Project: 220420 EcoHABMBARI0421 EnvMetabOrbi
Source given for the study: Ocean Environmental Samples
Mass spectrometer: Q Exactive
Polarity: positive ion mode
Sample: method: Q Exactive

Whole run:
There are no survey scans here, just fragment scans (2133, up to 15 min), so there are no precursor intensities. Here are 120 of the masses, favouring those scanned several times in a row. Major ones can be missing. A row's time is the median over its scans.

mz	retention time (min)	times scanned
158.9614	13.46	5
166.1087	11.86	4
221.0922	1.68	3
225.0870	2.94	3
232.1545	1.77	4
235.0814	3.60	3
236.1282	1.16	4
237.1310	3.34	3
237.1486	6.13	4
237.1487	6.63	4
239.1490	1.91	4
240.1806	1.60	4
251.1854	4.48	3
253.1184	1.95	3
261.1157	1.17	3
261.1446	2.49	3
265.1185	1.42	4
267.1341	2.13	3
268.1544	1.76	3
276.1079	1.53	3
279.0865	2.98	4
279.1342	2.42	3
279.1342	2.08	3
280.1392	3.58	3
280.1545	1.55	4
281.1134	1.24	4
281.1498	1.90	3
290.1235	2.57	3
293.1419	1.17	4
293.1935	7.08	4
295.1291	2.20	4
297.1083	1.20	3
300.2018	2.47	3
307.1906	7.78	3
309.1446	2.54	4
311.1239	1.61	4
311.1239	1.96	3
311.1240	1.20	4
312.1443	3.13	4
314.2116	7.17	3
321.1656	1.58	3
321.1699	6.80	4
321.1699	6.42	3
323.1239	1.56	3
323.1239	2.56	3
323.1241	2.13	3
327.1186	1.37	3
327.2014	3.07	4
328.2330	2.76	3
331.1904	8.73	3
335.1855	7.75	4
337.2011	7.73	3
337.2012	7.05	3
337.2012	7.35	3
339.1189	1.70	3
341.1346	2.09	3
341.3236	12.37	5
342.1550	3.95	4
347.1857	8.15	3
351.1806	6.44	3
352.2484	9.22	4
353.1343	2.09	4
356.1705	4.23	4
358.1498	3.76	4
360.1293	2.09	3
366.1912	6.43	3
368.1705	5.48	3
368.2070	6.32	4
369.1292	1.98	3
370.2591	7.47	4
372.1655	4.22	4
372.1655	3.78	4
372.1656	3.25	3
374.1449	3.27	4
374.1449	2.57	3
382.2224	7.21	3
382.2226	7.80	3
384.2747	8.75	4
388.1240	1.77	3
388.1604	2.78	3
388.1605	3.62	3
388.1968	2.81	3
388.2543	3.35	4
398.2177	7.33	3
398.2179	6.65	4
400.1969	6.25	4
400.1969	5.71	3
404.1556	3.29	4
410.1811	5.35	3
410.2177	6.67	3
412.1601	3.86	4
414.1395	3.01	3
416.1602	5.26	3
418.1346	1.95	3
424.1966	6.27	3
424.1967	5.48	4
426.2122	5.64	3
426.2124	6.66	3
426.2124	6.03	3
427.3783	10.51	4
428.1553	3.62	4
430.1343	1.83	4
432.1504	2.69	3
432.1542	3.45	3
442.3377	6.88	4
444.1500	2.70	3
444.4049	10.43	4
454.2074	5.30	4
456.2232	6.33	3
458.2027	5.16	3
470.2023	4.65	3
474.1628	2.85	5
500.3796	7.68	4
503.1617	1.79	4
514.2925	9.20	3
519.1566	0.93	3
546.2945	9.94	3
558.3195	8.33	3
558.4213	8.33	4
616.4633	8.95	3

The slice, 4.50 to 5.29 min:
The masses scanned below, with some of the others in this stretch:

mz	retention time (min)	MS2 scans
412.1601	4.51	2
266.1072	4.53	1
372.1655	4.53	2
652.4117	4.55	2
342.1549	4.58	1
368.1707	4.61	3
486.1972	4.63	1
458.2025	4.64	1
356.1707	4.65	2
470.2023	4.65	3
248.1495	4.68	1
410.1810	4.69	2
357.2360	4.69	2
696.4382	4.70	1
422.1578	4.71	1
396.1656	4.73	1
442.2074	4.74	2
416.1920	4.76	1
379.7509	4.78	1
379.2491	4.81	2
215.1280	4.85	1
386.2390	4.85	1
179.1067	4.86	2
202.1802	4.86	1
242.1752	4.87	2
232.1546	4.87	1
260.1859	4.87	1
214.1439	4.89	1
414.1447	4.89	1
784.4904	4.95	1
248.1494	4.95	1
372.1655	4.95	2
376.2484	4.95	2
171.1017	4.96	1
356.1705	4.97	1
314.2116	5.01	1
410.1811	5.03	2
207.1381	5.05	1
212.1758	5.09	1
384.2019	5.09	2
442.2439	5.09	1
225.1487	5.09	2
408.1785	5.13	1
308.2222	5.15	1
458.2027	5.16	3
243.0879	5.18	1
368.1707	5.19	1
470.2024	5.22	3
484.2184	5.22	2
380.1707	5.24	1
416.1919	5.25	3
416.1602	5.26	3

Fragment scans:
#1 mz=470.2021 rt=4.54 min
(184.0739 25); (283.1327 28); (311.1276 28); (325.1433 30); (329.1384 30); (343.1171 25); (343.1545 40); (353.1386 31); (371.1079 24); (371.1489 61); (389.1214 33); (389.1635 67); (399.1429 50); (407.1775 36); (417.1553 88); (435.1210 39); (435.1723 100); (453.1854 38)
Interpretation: C22H32NO10+; most likely C22H28O10 as [M+NH4]+. No structure assigned.
Peaks: 311.1276 = C19H19O4+; 325.1433 = C20H21O4+; 329.1384 = C19H21O5+; 343.1171 = C19H19O6+; 343.1545 = C20H23O5+; 353.1386 = C21H21O5+; 371.1489 = C21H23O6+; 417.1553 = C22H25O8+ (loss of 2 H2O + NH3)

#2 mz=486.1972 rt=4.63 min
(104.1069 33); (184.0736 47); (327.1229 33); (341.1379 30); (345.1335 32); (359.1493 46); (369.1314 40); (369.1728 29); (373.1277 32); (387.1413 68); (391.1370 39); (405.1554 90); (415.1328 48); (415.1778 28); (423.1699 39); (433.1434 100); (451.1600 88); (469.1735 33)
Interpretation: Mass differences fit H2O + NH3 to 451.1600. Low-mass fragments fit 104.1069 C5H14NO+. Commonly read as 104.1069 (choline), though other structures fit.

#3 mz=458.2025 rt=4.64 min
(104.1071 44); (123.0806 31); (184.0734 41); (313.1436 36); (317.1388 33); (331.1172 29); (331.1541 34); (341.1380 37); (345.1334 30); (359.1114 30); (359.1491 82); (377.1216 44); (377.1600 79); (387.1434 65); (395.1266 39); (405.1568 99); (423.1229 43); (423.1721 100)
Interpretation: Low-mass fragments fit 123.0806 C8H11O+, 104.1071 C5H14NO+. Commonly read as 104.1071 (choline), though other structures fit.

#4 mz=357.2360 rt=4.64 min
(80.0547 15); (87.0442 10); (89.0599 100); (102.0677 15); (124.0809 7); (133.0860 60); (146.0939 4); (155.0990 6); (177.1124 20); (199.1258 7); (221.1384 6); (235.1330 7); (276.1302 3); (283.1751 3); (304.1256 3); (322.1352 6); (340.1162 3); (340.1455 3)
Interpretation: Low-mass fragments fit 133.0860 C6H13O3+, 89.0599 C4H9O2+, 87.0442 C4H7O2+. Commonly read as 133.0860 (polyethylene glycol unit), 89.0599 (polyethylene glycol unit), though other structures fit.

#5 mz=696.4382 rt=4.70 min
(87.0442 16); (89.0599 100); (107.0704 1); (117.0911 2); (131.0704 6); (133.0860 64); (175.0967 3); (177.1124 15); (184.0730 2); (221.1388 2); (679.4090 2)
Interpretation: Likely HO-PEG15-OH, OCCOCCOCCOCCOCCOCCOCCOCCOCCOCCOCCOCCOCCOCCOCCO (C30H62O16, [M+NH4]+). Likely class: Organooxygen compounds.
Candidates for C30H62O16 [M+NH4]+, with the chance of each: HO-PEG15-OH, OCCOCCOCCOCCOCCOCCOCCOCCOCCOCCOCCOCCOCCOCCOCCO (89%); other (11%)
Peaks: 87.0442 = C4H7O2+; 89.0599 = C4H9O2+ from *CCOCCO; 131.0704 = C6H11O3+; 133.0860 = C6H13O3+ from *CCOCCOCCO; 177.1124 = C8H17O4+ from *CCOCCOCCOCCO

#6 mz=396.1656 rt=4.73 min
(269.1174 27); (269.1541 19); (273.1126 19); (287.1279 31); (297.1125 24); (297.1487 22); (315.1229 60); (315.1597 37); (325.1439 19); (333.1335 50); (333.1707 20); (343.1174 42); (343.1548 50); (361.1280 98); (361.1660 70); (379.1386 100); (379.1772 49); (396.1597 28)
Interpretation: C19H26NO8+; most likely C19H22O8 as [M+NH4]+. No structure assigned.
Peaks: 269.1174 = C17H17O3+; 269.1541 = C18H21O2+; 273.1126 = C16H17O4+; 287.1279 = C17H19O4+; 297.1125 = C18H17O4+; 315.1229 = C18H19O5+; 333.1335 = C18H21O6+ (loss of CH5NO2); 343.1174 = C19H19O6+ (loss of 2 H2O + NH3); 361.1280 = C19H21O7+ (loss of H2O + NH3); 379.1386 = C19H23O8+ (loss of NH3)

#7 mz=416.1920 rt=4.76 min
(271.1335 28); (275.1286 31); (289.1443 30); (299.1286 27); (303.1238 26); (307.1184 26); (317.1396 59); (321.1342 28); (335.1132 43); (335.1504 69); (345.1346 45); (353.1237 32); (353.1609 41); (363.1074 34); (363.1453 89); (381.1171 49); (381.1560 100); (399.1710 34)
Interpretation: C19H30NO9+; most likely C19H26O9 as [M+NH4]+. No structure assigned.
Peaks: 271.1335 = C17H19O3+; 275.1286 = C16H19O4+; 289.1443 = C17H21O4+; 299.1286 = C18H19O4+; 303.1238 = C17H19O5+; 307.1184 = C16H19O6+; 317.1396 = C18H21O5+; 321.1342 = C17H21O6+; 335.1132 = C17H19O7+; 345.1346 = C19H21O6+; 353.1237 = C17H21O8+

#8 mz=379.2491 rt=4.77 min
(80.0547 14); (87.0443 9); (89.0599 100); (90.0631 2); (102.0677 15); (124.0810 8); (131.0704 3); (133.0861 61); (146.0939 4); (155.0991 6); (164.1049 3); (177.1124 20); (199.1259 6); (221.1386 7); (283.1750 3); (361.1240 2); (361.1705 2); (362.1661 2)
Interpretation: Tentative composition C22H35O5+.
Peaks: 87.0443 = C4H7O2+

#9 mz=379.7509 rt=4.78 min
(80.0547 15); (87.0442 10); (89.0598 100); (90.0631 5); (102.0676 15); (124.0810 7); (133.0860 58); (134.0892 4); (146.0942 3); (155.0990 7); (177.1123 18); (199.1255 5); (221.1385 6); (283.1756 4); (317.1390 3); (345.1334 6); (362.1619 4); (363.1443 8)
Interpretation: Low-mass fragments fit 133.0860 C6H13O3+, 89.0598 C4H9O2+, 87.0442 C4H7O2+. Commonly read as 133.0860 (polyethylene glycol unit), 89.0598 (polyethylene glycol unit), though other structures fit.

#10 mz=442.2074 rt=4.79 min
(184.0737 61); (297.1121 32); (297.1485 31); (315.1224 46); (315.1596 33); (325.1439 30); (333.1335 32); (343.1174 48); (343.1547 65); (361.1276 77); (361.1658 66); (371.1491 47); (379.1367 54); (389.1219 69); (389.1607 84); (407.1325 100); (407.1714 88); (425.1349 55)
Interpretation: Mass differences fit H2O + NH3 to 407.1714.

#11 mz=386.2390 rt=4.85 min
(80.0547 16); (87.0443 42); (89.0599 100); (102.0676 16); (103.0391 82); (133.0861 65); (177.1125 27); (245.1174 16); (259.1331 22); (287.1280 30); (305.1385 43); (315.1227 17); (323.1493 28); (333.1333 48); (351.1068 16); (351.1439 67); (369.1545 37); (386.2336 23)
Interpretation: C16H36NO9+; most likely C16H32O9 as [M+NH4]+. No structure assigned. Some main peaks are unassigned, so the spectrum may be mixed.

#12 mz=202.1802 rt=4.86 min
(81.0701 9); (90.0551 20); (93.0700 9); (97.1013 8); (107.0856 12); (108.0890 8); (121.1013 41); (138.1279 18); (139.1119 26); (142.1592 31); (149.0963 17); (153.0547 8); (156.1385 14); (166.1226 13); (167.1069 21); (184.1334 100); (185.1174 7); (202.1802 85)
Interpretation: C11H24NO2+; most likely C11H23NO2 as [M+H]+. No structure assigned.
Peaks: 81.0701 = C6H9+; 90.0551 = C3H8NO2+; 93.0700 = C7H9+; 97.1013 = C7H13+; 107.0856 = C8H11+; 121.1013 = C9H13+; 138.1279 = C9H16N+; 139.1119 = C9H15O+; 142.1592 = C9H20N+ (loss of C2H4O2); 156.1385 = C9H18NO+ (loss of C2H6O); 202.1802 = C11H24NO2+ precursor

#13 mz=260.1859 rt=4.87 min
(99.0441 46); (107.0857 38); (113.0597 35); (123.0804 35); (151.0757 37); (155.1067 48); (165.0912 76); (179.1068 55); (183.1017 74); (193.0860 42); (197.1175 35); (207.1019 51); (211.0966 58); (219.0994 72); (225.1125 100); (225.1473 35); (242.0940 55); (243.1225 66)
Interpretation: C13H26NO4+; most likely C13H22O4 as [M+NH4]+. No structure assigned.
Peaks: 99.0441 = C5H7O2+; 107.0857 = C8H11+; 113.0597 = C6H9O2+; 123.0804 = C8H11O+; 155.1067 = C9H15O2+; 165.0912 = C10H13O2+; 179.1068 = C11H15O2+; 183.1017 = C10H15O3+; 197.1175 = C11H17O3+

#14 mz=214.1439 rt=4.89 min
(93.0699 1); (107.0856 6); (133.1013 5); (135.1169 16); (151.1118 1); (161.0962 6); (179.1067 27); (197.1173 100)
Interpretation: Likely Loliolide, CC1(C)CC(O)CC2(C)OC(=O)C=C12 (C11H16O3, [M+NH4]+).
Candidates for C11H16O3 [M+NH4]+, with the chance of each: Loliolide, CC1(C)CC(O)CC2(C)OC(=O)C=C12 (77%); 8-hydroxy-5,5-dimethyl-4-oxatricyclo[5.2.1.02,6]decan-3-one, CC1(C)OC(=O)C2C3CC(O)C(C3)C21 (7%); other (16%)
Peaks: 107.0856 = C8H11+; 133.1013 = C10H13+; 135.1169 = C10H15+ (loss of CH5NO3); 161.0962 = C11H13O+ (loss of 2 H2O + NH3); 179.1067 = C11H15O2+ (loss of H2O + NH3); 197.1173 = C11H17O3+ (loss of NH3)

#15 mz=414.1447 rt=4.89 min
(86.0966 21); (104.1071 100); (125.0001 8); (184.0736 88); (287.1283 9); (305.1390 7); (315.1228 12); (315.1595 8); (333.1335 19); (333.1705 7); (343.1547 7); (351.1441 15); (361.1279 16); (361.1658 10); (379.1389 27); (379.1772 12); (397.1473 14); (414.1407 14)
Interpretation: Low-mass fragments fit 104.1071 C5H14NO+, 86.0966 C5H12N+. Commonly read as 104.1071 (choline), though other structures fit. Tentative formulas, best first: C15H30NO8P2+, score 0.10.

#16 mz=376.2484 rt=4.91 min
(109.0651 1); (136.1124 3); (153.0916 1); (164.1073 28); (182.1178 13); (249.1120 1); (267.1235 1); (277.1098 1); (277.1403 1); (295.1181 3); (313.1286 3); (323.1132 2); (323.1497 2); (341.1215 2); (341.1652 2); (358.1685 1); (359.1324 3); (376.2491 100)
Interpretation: C22H34NO4+; most likely C22H33NO4 as [M+H]+. No structure assigned.
Peaks: 109.0651 = C7H9O+; 136.1124 = C9H14N+; 153.0916 = C9H13O2+; 164.1073 = C10H14NO+; 182.1178 = C10H16NO2+; 249.1120 = C14H17O4+; 376.2491 = C22H34NO4+ precursor

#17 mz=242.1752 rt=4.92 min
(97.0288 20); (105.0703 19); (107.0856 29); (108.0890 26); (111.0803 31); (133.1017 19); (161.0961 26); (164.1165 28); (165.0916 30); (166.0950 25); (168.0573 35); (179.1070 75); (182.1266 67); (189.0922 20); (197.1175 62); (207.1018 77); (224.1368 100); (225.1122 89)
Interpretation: Tentative composition C13H24NO3+.

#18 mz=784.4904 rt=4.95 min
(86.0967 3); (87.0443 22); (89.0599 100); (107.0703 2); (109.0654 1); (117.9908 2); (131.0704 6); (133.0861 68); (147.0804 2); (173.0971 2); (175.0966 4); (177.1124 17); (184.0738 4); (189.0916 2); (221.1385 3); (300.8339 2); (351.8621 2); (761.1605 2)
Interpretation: Likely HO-PEG17-OH, OCCOCCOCCOCCOCCOCCOCCOCCOCCOCCOCCOCCOCCOCCOCCOCCOCCO (C34H70O18, [M+NH4]+). Likely class: Organooxygen compounds.
Candidates for C34H70O18 [M+NH4]+, with the chance of each: HO-PEG17-OH, OCCOCCOCCOCCOCCOCCOCCOCCOCCOCCOCCOCCOCCOCCOCCOCCOCCO (87%); other (13%)
Peaks: 87.0443 = C4H7O2+; 89.0599 = C4H9O2+ from *CCOCCO; 131.0704 = C6H11O3+; 133.0861 = C6H13O3+ from *CCOCCOCCO; 177.1124 = C8H17O4+ from *CCOCCOCCOCCO

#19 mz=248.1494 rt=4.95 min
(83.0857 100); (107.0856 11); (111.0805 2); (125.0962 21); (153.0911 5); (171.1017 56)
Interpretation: C11H22NO5+; most likely C11H18O5 as [M+NH4]+. No structure assigned.
Peaks: 83.0857 = C6H11+; 107.0856 = C8H11+; 125.0962 = C8H13O+; 153.0911 = C9H13O2+; 171.1017 = C9H15O3+ (loss of C2H7NO2)

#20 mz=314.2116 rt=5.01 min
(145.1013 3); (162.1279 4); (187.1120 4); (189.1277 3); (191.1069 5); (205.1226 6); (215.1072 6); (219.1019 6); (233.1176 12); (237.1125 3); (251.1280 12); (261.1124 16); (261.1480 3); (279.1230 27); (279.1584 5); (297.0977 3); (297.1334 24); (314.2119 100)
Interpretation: Low-mass fragments fit 162.1279 C11H16N+, 145.1013 C11H13+.

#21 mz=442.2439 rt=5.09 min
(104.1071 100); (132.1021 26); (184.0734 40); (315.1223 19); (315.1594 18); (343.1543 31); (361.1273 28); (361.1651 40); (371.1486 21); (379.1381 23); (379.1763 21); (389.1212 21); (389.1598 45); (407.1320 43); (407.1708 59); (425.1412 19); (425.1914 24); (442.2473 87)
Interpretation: Low-mass fragments fit 132.1021 C6H14NO2+, 104.1071 C5H14NO+. Commonly read as 104.1071 (choline), though other structures fit.

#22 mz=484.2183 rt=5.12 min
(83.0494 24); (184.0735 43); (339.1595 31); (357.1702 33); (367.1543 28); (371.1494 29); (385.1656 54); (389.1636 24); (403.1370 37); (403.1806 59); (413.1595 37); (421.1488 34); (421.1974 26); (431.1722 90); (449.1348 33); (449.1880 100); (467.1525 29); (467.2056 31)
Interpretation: Low-mass fragments fit 83.0494 C5H7O+.

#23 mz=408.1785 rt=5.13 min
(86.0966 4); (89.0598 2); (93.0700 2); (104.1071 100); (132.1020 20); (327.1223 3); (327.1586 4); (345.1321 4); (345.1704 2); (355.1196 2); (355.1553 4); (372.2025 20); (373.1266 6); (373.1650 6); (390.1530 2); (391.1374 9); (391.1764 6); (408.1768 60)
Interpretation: Tentative composition C22H27NNaO5+. This ion alone may not settle the call.
Peaks: 104.1071 = C5H14NO+; 132.1020 = C6H14NO2+; 408.1768 = C22H27NNaO5+ precursor

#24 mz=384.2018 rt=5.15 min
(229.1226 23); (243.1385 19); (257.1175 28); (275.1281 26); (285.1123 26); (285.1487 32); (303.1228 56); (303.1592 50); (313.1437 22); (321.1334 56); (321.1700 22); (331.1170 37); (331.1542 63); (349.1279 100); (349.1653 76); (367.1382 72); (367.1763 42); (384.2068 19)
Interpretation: C19H30NO7+; most likely C19H26O7 as [M+NH4]+. No structure assigned.
Peaks: 243.1385 = C16H19O2+; 257.1175 = C16H17O3+; 275.1281 = C16H19O4+; 285.1123 = C17H17O4+; 285.1487 = C18H21O3+; 303.1228 = C17H19O5+; 303.1592 = C18H23O4+; 313.1437 = C19H21O4+; 321.1334 = C17H21O6+; 321.1700 = C18H25O5+ (loss of CH5NO2); 331.1542 = C19H23O5+ (loss of 2 H2O + NH3); 349.1653 = C19H25O6+ (loss of H2O + NH3); 367.1763 = C19H27O7+ (loss of NH3)

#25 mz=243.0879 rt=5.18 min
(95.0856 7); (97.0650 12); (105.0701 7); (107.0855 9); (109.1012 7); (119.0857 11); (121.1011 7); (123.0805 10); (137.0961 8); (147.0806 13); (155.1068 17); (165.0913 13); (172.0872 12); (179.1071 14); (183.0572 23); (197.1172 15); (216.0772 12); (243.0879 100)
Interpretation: Composition C12H11N4O2+; not identified further. This scan alone may not settle the call.

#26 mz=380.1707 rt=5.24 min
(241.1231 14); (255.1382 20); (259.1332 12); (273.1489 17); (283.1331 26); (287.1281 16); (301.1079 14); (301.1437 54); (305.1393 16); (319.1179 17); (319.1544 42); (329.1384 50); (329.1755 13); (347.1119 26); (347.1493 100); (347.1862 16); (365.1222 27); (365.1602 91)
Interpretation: Composition C19H26NO7+; not identified further. This scan alone may not settle the call.

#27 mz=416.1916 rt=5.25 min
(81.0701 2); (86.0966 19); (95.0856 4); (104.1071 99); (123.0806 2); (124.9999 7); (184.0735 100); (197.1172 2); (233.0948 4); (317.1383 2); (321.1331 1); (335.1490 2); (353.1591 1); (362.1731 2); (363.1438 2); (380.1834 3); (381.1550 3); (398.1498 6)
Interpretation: Low-mass fragments fit 104.1071 C5H14NO+, 86.0966 C5H12N+. Commonly read as 104.1071 (choline), though other structures fit. Tentative formulas, best first: C19H30NO9+, score 0.82.

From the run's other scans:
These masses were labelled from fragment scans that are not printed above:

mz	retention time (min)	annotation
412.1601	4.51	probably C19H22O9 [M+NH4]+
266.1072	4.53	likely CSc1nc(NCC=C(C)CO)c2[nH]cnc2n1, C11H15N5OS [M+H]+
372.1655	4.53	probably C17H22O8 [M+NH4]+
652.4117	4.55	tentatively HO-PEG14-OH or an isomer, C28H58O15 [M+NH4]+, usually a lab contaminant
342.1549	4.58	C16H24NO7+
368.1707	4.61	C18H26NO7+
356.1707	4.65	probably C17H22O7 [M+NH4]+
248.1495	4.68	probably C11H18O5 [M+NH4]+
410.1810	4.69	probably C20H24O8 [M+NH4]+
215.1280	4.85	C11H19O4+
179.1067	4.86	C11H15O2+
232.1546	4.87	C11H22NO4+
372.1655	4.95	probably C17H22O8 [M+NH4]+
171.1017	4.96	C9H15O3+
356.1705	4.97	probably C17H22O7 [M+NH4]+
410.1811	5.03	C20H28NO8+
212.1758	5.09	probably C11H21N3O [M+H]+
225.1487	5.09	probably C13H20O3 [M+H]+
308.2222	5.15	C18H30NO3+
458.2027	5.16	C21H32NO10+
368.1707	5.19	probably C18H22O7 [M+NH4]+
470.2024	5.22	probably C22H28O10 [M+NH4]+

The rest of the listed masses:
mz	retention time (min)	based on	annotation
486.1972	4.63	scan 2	no label
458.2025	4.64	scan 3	no label
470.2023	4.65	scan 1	probably C22H28O10 [M+NH4]+
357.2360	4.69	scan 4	no label
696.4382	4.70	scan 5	likely HO-PEG15-OH, C30H62O16 [M+NH4]+, usually a lab contaminant
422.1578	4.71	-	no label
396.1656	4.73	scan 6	probably C19H22O8 [M+NH4]+
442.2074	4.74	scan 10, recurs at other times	no label (perhaps background, or a peak's tail)
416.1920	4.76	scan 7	probably C19H26O9 [M+NH4]+
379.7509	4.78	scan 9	no label
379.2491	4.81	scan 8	tentatively C22H35O5+
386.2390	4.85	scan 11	probably C16H32O9 [M+NH4]+ (the spectrum may be mixed)
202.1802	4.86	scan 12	probably C11H23NO2 [M+H]+
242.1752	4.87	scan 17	tentatively C13H24NO3+
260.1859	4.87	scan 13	probably C13H22O4 [M+NH4]+
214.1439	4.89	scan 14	likely Loliolide, C11H16O3 [M+NH4]+
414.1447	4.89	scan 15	no label
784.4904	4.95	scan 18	likely HO-PEG17-OH, C34H70O18 [M+NH4]+, usually a lab contaminant
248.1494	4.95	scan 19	probably C11H18O5 [M+NH4]+
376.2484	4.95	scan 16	probably C22H33NO4 [M+H]+
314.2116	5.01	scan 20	no label
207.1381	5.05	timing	probably [M+H-H2O]+ of the molecule that gives 225.1487 (C13H20O3)
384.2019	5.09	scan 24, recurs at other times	probably C19H26O7 [M+NH4]+ (perhaps background, or a peak's tail)
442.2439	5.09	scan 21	no label
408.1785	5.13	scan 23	tentatively C22H27NNaO5+
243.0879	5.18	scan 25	probably C12H11N4O2+
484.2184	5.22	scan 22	no label
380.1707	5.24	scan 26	probably C19H26NO7+
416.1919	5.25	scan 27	no label
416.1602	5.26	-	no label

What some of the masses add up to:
- At 5.09 min, 2 masses probably come from one molecule, C13H20O3: 225.1487 [M+H]+ and 207.1381 [M+H-H2O]+.